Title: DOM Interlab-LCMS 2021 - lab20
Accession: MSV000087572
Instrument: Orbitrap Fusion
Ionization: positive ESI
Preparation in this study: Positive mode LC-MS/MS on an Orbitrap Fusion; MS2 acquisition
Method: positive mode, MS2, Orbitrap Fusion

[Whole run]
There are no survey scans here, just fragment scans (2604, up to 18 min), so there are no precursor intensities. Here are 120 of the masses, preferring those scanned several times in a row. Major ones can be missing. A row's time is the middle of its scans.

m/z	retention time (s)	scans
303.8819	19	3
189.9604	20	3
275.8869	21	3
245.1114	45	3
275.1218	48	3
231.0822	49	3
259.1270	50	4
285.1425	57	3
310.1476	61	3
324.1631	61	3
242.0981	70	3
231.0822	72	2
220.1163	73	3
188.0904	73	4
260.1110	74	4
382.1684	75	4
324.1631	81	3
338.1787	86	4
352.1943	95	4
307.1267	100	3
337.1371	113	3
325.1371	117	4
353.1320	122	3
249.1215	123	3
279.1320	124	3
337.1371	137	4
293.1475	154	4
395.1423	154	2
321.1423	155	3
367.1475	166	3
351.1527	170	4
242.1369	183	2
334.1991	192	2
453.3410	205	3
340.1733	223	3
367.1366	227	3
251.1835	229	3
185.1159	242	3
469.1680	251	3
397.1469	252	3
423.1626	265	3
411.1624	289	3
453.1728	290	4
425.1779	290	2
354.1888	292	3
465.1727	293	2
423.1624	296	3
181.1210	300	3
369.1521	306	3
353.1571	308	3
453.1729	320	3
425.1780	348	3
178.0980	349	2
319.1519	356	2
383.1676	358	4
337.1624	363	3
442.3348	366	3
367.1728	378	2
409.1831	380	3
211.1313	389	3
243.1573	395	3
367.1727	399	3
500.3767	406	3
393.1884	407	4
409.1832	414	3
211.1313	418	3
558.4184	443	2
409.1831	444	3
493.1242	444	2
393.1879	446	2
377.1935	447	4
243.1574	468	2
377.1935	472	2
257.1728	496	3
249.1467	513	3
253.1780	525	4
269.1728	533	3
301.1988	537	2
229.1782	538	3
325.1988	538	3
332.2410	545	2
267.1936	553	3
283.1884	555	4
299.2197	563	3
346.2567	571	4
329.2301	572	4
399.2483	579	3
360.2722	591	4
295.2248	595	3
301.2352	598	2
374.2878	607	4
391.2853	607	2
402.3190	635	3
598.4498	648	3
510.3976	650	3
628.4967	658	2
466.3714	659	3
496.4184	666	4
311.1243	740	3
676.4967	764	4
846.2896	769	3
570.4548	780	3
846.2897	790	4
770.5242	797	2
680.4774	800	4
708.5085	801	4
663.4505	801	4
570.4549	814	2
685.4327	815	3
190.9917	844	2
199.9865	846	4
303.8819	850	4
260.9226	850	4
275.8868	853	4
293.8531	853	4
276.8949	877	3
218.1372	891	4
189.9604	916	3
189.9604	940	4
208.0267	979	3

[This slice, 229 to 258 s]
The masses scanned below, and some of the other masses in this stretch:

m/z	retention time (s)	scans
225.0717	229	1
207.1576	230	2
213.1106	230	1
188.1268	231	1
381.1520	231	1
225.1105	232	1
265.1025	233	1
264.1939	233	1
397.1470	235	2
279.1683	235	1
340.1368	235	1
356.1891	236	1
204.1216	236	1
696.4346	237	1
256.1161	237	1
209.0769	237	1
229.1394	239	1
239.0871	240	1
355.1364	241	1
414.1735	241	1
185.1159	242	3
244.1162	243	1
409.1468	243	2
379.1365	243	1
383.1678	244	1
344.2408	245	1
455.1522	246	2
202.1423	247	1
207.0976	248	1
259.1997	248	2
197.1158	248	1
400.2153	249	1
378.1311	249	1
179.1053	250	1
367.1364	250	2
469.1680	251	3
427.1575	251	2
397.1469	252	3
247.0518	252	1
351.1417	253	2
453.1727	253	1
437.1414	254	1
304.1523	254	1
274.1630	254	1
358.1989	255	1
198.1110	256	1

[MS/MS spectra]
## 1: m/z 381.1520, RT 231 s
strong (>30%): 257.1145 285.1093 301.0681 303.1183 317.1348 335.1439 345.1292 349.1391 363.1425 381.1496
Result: C19H25O8+; most likely C19H24O8 as [M+H]+. No structure assigned. (p = 0.92).
Peak assignments:
m/z 257.1145 C16H17O3+
m/z 285.1093 C17H17O4+
m/z 301.0681 C16H13O6+
m/z 317.1348 C18H21O5+ (loss of CH2O2 + H2O)
m/z 345.1292 C19H21O6+ (loss of 2 H2O)
m/z 381.1496 precursor

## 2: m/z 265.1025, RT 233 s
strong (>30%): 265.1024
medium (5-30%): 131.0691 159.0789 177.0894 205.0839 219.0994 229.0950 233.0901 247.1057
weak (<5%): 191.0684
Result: The ion is C12H18NaO5+. This ion alone may not settle the call.

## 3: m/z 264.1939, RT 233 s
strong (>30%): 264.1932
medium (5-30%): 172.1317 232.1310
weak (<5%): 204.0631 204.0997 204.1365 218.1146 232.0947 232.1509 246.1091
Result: Tentative composition C16H26NO2+.

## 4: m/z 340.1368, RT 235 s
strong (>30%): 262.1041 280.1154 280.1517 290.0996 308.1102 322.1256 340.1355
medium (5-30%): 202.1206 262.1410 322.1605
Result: C16H22NO7+; most likely C16H21NO7 as [M+H]+. No structure assigned. (p = 0.83).
Peak assignments:
m/z 202.1206 C13H16NO+
m/z 262.1410 C15H20NO3+ (loss of CH2O4)
m/z 280.1154 C14H18NO5+ (loss of C2H4O2)
m/z 290.0996 C15H16NO5+
m/z 308.1102 C15H18NO6+ (loss of CH4O)
m/z 322.1256 C16H20NO6+ (loss of H2O)
m/z 340.1355 precursor

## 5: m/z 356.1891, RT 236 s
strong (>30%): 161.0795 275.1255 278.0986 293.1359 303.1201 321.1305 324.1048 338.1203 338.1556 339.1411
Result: Fragments with one fitting formula: 161.0795 C7H13O4+.

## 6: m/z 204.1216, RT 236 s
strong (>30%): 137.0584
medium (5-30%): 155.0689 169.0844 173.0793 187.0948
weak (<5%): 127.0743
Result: The ion is C9H18NO4+. (p = 1.00).
Peak assignments:
m/z 137.0584 C8H9O2+
m/z 155.0689 C8H11O3+
m/z 169.0844 C9H13O3+ (loss of H2O + NH3)
m/z 173.0793 C8H13O4+ (loss of CH5N)
m/z 187.0948 C9H15O4+ (loss of NH3)

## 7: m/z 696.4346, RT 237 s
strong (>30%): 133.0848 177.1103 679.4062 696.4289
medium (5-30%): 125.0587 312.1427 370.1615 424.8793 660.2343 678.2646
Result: Tentative composition C30H66NO16+. (p = 0.90). Class: Organooxygen compounds. This scan alone may not settle the call.
Peak assignments:
m/z 125.0587 C7H9O2+
m/z 133.0848 C6H13O3+
m/z 177.1103 C8H17O4+
m/z 370.1615 C21H24NO5+
m/z 679.4062 C30H63O16+ (loss of NH3)
m/z 696.4289 precursor

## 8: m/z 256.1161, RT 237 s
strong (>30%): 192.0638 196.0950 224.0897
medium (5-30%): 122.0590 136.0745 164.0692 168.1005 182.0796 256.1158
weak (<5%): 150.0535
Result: C12H18NO5+; most likely C12H17NO5 as [M+H]+. No structure assigned. (p = 0.93).
Chance of each structure for C12H17NO5 [M+H]+:
COC(=O)CCC1(C)C=C(CC(=O)OC)NC1=O 0.08
COC(=O)C=C1CNC(=O)C1(C)CCC(=O)OC 0.06
COC(=O)CCC1C(=O)NC2(C)OC(=O)CC12C 0.04
other 0.82
Peak assignments:
m/z 122.0590 C7H8NO+
m/z 136.0745 C8H10NO+
m/z 150.0535 C8H8NO2+
m/z 164.0692 C9H10NO2+ (loss of C3H8O3)
m/z 168.1005 C9H14NO2+ (loss of C3H4O3)
m/z 182.0796 C9H12NO3+ (loss of C3H6O2)
m/z 192.0638 C10H10NO3+
m/z 196.0950 C10H14NO3+ (loss of C2H4O2)
m/z 224.0897 C11H14NO4+ (loss of CH4O)
m/z 256.1158 precursor

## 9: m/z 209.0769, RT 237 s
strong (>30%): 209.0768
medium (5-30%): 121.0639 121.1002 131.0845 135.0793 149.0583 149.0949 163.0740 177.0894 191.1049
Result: The ion is C9H14NaO4+. This ion alone may not settle the call.

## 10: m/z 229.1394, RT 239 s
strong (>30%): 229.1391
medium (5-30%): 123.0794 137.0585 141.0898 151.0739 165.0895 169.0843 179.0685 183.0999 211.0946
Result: No annotation.

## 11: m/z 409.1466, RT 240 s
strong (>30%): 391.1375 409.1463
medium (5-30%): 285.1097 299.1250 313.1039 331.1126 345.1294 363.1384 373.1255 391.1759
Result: The ion is C20H25O9+. (p = 1.00).
Peak assignments:
m/z 285.1097 C17H17O4+
m/z 299.1250 C18H19O4+
m/z 313.1039 C18H17O5+
m/z 345.1294 C19H21O6+ (loss of CH2O2 + H2O)
m/z 373.1255 C20H21O7+ (loss of 2 H2O)
m/z 409.1463 precursor

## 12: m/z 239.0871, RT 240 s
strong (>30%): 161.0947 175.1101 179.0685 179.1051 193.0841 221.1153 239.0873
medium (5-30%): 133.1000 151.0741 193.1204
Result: Tentative composition C10H16NaO5+. The call may need more than this one scan.

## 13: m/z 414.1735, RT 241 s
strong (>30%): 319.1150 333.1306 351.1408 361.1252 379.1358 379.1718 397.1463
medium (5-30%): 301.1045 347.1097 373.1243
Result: The ion is C19H28NO9+. (p = 1.00).
Peak assignments:
m/z 301.1045 C17H17O5+
m/z 319.1150 C17H19O6+
m/z 333.1306 C18H21O6+
m/z 347.1097 C18H19O7+
m/z 351.1408 C18H23O7+ (loss of CH5NO2)
m/z 361.1252 C19H21O7+ (loss of 2 H2O + NH3)
m/z 379.1358 C19H23O8+ (loss of H2O + NH3)
m/z 397.1463 C19H25O9+ (loss of NH3)

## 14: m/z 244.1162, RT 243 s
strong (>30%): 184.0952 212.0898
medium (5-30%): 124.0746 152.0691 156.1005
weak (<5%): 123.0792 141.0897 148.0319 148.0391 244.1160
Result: C11H18NO5+; most likely C11H17NO5 as [M+H]+. No structure assigned. (p = 0.96). Class: Carboxylic acids and derivatives.
Peak assignments:
m/z 124.0746 C7H10NO+
m/z 152.0691 C8H10NO2+ (loss of C3H8O3)
m/z 156.1005 C8H14NO2+ (loss of C3H4O3)
m/z 184.0952 C9H14NO3+ (loss of C2H4O2)
m/z 212.0898 C10H14NO4+ (loss of CH4O)
m/z 244.1160 precursor

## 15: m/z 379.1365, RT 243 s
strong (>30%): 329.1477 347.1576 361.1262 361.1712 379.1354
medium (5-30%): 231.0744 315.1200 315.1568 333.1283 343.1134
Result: Tentative composition C19H23O8+.

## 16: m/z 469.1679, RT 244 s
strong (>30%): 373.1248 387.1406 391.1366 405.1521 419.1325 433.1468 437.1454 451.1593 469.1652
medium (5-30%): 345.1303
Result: Tentative composition C22H29O11+.

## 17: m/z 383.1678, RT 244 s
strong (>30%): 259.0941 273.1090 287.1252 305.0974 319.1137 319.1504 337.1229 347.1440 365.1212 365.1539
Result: Tentative composition C19H27O8+. (p = 0.85).
Peak assignments:
m/z 273.1090 C16H17O4+
m/z 287.1252 C17H19O4+
m/z 319.1504 C18H23O5+ (loss of CH2O2 + H2O)

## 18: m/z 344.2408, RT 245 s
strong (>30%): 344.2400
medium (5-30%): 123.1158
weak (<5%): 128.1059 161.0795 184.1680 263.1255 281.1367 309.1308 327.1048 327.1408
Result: Tentative composition C18H34NO5+. (p = 0.54).
Peak assignments:
m/z 123.1158 C9H15+
m/z 128.1059 C7H14NO+
m/z 161.0795 C7H13O4+
m/z 184.1680 C11H22NO+
m/z 344.2400 precursor

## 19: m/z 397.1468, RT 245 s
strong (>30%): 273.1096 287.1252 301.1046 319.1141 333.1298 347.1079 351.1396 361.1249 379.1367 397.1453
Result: C19H25O9+; most likely C19H24O9 as [M+H]+. No structure assigned. (p = 0.93).
Peak assignments:
m/z 273.1096 C16H17O4+
m/z 287.1252 C17H19O4+
m/z 301.1046 C17H17O5+
m/z 319.1141 C17H19O6+ (loss of C2H6O3)
m/z 333.1298 C18H21O6+ (loss of CH2O2 + H2O)
m/z 361.1249 C19H21O7+ (loss of 2 H2O)
m/z 397.1453 precursor

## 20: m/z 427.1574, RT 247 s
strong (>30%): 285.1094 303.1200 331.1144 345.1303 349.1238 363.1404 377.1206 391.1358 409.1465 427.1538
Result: C20H27O10+; most likely C20H26O10 as [M+H]+. No structure assigned. (p = 0.96).
Peak assignments:
m/z 285.1094 C17H17O4+
m/z 303.1200 C17H19O5+
m/z 331.1144 C18H19O6+
m/z 345.1303 C19H21O6+
m/z 363.1404 C19H23O7+ (loss of CH2O2 + H2O)
m/z 377.1206 C19H21O8+
m/z 391.1358 C20H23O8+ (loss of 2 H2O)
m/z 409.1465 C20H25O9+ (loss of H2O)
m/z 427.1538 precursor

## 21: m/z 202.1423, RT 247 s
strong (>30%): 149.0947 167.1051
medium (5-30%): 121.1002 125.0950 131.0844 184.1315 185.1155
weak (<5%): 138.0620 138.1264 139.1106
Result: C10H20NO3+; most likely C10H16O3 as [M+NH4]+. No structure assigned. (p = 0.95). Class: Lactones.
Chance of each structure for C10H16O3 [M+NH4]+:
CC(=O)CCCCC1CCC(=O)O1 (in silico) 0.17
CC(=O)CCC1CC(=O)OC1(C)C 0.03
6,6-dimethyl-5-(2-oxopropyl)oxan-2-one, CC(=O)CC1CCC(=O)OC1(C)C 0.03
other 0.77
Peak assignments:
m/z 121.1002 C9H13+
m/z 125.0950 C8H13O+ (loss of C2H7NO2)
m/z 131.0844 C10H11+
m/z 139.1106 C9H15O+ (loss of CH5NO2)
m/z 149.0947 C10H13O+ (loss of 2 H2O + NH3)
m/z 167.1051 C10H15O2+ (loss of H2O + NH3)
m/z 184.1315 C10H18NO2+ (loss of H2O)
m/z 185.1155 C10H17O3+ (loss of NH3)

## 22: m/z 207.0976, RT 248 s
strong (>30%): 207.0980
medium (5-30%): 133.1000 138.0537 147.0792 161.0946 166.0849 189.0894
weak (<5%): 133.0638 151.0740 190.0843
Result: Elutes with scan 21, and together they fit one molecule, C10H16O3, as [M+NH4]+ there and [M+Na]+ here. The ion is then C10H16NaO3+.

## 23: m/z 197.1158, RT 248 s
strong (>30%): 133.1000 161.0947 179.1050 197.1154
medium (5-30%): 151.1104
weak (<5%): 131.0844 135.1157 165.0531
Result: Level 3: C11H16O3 | [M+H]+ | Loliolide or isomer | CC1(C)CC(O)CC2(C)OC(=O)C=C12.
Peak assignments:
m/z 131.0844 C10H11+
m/z 133.1000 C10H13+ (loss of CH2O2 + H2O)
m/z 135.1157 C10H15+ (loss of CH2O3)
m/z 151.1104 C10H15O+ (loss of CH2O2)
m/z 161.0947 C11H13O+ (loss of 2 H2O)
m/z 179.1050 C11H15O2+ (loss of H2O)
m/z 197.1154 precursor

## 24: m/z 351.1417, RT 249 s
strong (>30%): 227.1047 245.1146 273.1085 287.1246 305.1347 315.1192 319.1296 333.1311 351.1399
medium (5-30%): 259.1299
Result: The ion is C18H23O7+. (p = 1.00).
Peak assignments:
m/z 227.1047 C15H15O2+
m/z 245.1146 C15H17O3+
m/z 259.1299 C16H19O3+ (loss of C2H4O4)
m/z 287.1246 C17H19O4+ (loss of CH2O2 + H2O)
m/z 305.1347 C17H21O5+ (loss of CH2O2)
m/z 315.1192 C18H19O5+ (loss of 2 H2O)
m/z 333.1311 C18H21O6+ (loss of H2O)
m/z 351.1399 precursor

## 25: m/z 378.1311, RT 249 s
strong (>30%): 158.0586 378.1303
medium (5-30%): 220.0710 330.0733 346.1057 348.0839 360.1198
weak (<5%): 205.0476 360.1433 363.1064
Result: The ion is C22H20NO5+. (p = 0.94).
Peak assignments:
m/z 158.0586 C10H8NO+
m/z 205.0476 C11H9O4+
m/z 220.0710 C12H12O4+•
m/z 330.0733 C20H12NO4+
m/z 348.0839 C20H14NO5+ (loss of C2H6)
m/z 360.1198 C22H18NO4+ (loss of H2O)
m/z 378.1303 precursor

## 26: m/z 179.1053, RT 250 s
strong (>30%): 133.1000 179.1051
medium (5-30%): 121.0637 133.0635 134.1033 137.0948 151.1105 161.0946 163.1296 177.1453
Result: The ion is C11H15O2+. (p = 1.00).
Peak assignments:
m/z 121.0637 C8H9O+ (loss of C3H6O)
m/z 133.0635 C9H9O+ (loss of C2H6O)
m/z 133.1000 C10H13+ (loss of CH2O2)
m/z 137.0948 C9H13O+ (loss of C2H2O)
m/z 151.1105 C10H15O+ (loss of CO)
m/z 161.0946 C11H13O+ (loss of H2O)
m/z 179.1051 precursor

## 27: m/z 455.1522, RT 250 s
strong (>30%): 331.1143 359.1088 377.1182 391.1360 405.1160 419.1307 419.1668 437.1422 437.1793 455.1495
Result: C21H27O11+; most likely C21H26O11 as [M+H]+. No structure assigned. (p = 0.84).
Peak assignments:
m/z 331.1143 C18H19O6+
m/z 359.1088 C19H19O7+
m/z 391.1360 C20H23O8+ (loss of CH2O2 + H2O)
m/z 419.1307 C21H23O9+ (loss of 2 H2O)
m/z 455.1495 precursor

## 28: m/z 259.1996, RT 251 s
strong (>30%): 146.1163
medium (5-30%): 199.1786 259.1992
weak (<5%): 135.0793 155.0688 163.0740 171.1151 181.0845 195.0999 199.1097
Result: C13H27N2O3+; most likely C13H26N2O3 as [M+H]+. No structure assigned. (p = 0.98).
Peak assignments:
m/z 146.1163 C7H16NO2+
m/z 199.1786 C11H23N2O+ (loss of C2H4O2)
m/z 259.1992 precursor

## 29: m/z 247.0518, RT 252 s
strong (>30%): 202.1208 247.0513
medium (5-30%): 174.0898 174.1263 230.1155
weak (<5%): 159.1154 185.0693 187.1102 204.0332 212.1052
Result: Unassigned.

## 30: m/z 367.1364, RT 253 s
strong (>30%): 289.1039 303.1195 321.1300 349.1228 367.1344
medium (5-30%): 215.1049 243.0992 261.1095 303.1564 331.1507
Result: C18H23O8+; most likely C18H22O8 as [M+H]+. No structure assigned. (p = 0.88).
Peak assignments:
m/z 215.1049 C14H15O2+
m/z 243.0992 C15H15O3+
m/z 261.1095 C15H17O4+
m/z 289.1039 C16H17O5+ (loss of C2H6O3)
m/z 303.1195 C17H19O5+ (loss of CH2O2 + H2O)
m/z 321.1300 C17H21O6+ (loss of CH2O2)
m/z 367.1344 precursor

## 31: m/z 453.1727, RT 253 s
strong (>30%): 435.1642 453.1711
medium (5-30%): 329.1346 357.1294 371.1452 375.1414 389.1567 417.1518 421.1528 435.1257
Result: C22H29O10+; most likely C22H28O10 as [M+H]+. No structure assigned. (p = 0.88).
Peak assignments:
m/z 329.1346 C19H21O5+
m/z 357.1294 C20H21O6+
m/z 371.1452 C21H23O6+
m/z 375.1414 C20H23O7+ (loss of C2H6O3)
m/z 389.1567 C21H25O7+ (loss of CH2O2 + H2O)
m/z 417.1518 C22H25O8+ (loss of 2 H2O)
m/z 453.1711 precursor

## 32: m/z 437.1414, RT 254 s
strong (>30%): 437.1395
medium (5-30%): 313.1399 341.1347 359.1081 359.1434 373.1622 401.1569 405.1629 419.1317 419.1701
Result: C21H25O10+; most likely C21H24O10 as [M+H]+. No structure assigned.

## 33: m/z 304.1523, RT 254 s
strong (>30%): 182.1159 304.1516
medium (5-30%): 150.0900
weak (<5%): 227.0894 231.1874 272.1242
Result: [M+H]+ of C17H21NO4, probably Cocaine, COC(=O)C1C(OC(=O)c2ccccc2)CC2CCC1N2C. (p = 0.86). Class: Benzene and substituted derivatives.
Chance of each structure for C17H21NO4 [M+H]+:
Cocaine, COC(=O)C1C(OC(=O)c2ccccc2)CC2CCC1N2C 0.86
other 0.14
Peak assignments:
m/z 150.0900 C9H12NO+
m/z 182.1159 C10H16NO2+
m/z 304.1516 precursor

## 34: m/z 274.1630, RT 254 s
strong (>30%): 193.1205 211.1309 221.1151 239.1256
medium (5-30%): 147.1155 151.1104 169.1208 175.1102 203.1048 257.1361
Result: The ion is C13H24NO5+. (p = 1.00).
Peak assignments:
m/z 147.1155 C11H15+
m/z 151.1104 C10H15O+
m/z 169.1208 C10H17O2+
m/z 175.1102 C12H15O+
m/z 193.1205 C12H17O2+
m/z 203.1048 C13H15O2+
m/z 211.1309 C12H19O3+ (loss of CH5NO2)
m/z 221.1151 C13H17O3+ (loss of 2 H2O + NH3)
m/z 239.1256 C13H19O4+ (loss of H2O + NH3)
m/z 257.1361 C13H21O5+ (loss of NH3)

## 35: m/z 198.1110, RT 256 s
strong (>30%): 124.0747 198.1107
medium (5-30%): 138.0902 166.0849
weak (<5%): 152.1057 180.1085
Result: C10H16NO3+; most likely C10H15NO3 as [M+H]+. No structure assigned. (p = 0.73).
Peak assignments:
m/z 124.0747 C7H10NO+ (loss of C3H6O2)
m/z 138.0902 C8H12NO+ (loss of C2H4O2)
m/z 166.0849 C9H12NO2+ (loss of CH4O)
m/z 198.1107 precursor

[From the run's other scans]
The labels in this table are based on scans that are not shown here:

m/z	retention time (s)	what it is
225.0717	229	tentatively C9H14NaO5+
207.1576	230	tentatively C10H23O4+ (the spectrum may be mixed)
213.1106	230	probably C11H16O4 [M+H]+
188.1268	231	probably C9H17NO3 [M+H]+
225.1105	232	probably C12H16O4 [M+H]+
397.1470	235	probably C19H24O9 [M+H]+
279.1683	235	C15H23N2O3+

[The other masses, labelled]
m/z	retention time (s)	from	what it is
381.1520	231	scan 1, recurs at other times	probably C19H24O8 [M+H]+ (perhaps background, or a peak's tail)
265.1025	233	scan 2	probably C12H18NaO5+
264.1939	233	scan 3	tentatively C16H26NO2+
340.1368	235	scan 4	probably C16H21NO7 [M+H]+
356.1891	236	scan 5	not assigned
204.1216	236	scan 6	C9H18NO4+
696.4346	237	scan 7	tentatively C30H66NO16+, in a PEG-type series, so probably a contaminant
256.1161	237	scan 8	probably C12H17NO5 [M+H]+
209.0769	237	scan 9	probably C9H14NaO4+
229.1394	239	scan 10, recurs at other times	not assigned (perhaps background, or a peak's tail)
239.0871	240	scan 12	tentatively C10H16NaO5+
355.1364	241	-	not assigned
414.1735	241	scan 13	C19H28NO9+
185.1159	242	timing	probably [M+H]+ of the molecule that gives 202.1423 (C10H16O3)
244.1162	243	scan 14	probably C11H17NO5 [M+H]+
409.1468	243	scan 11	C20H25O9+
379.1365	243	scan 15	tentatively C19H23O8+
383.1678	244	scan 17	tentatively C19H27O8+
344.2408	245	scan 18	tentatively C18H34NO5+
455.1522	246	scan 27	probably C21H26O11 [M+H]+
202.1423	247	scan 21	probably C10H16O3 [M+NH4]+
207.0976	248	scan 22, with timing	probably [M+Na]+ of the molecule that gives 202.1423 (C10H16O3)
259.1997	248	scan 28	probably C13H26N2O3 [M+H]+
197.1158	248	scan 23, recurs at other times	tentatively Loliolide or an isomer, C11H16O3 [M+H]+ (perhaps background, or a peak's tail)
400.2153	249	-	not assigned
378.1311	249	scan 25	C22H20NO5+
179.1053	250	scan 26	C11H15O2+
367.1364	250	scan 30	probably C18H22O8 [M+H]+
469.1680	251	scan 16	tentatively C22H29O11+
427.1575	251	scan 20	probably C20H26O10 [M+H]+
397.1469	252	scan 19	probably C19H24O9 [M+H]+
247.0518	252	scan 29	not assigned
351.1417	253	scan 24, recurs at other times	C18H23O7+ (perhaps background, or a peak's tail)
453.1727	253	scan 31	probably C22H28O10 [M+H]+
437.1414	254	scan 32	probably C21H24O10 [M+H]+
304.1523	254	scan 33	likely Cocaine, C17H21NO4 [M+H]+
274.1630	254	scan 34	C13H24NO5+
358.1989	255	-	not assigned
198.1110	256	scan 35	probably C10H15NO3 [M+H]+

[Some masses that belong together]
- At 247 s, 3 masses probably come from one molecule, C10H16O3: 202.1423 [M+NH4]+, 185.1159 [M+H]+ and 207.0976 [M+Na]+.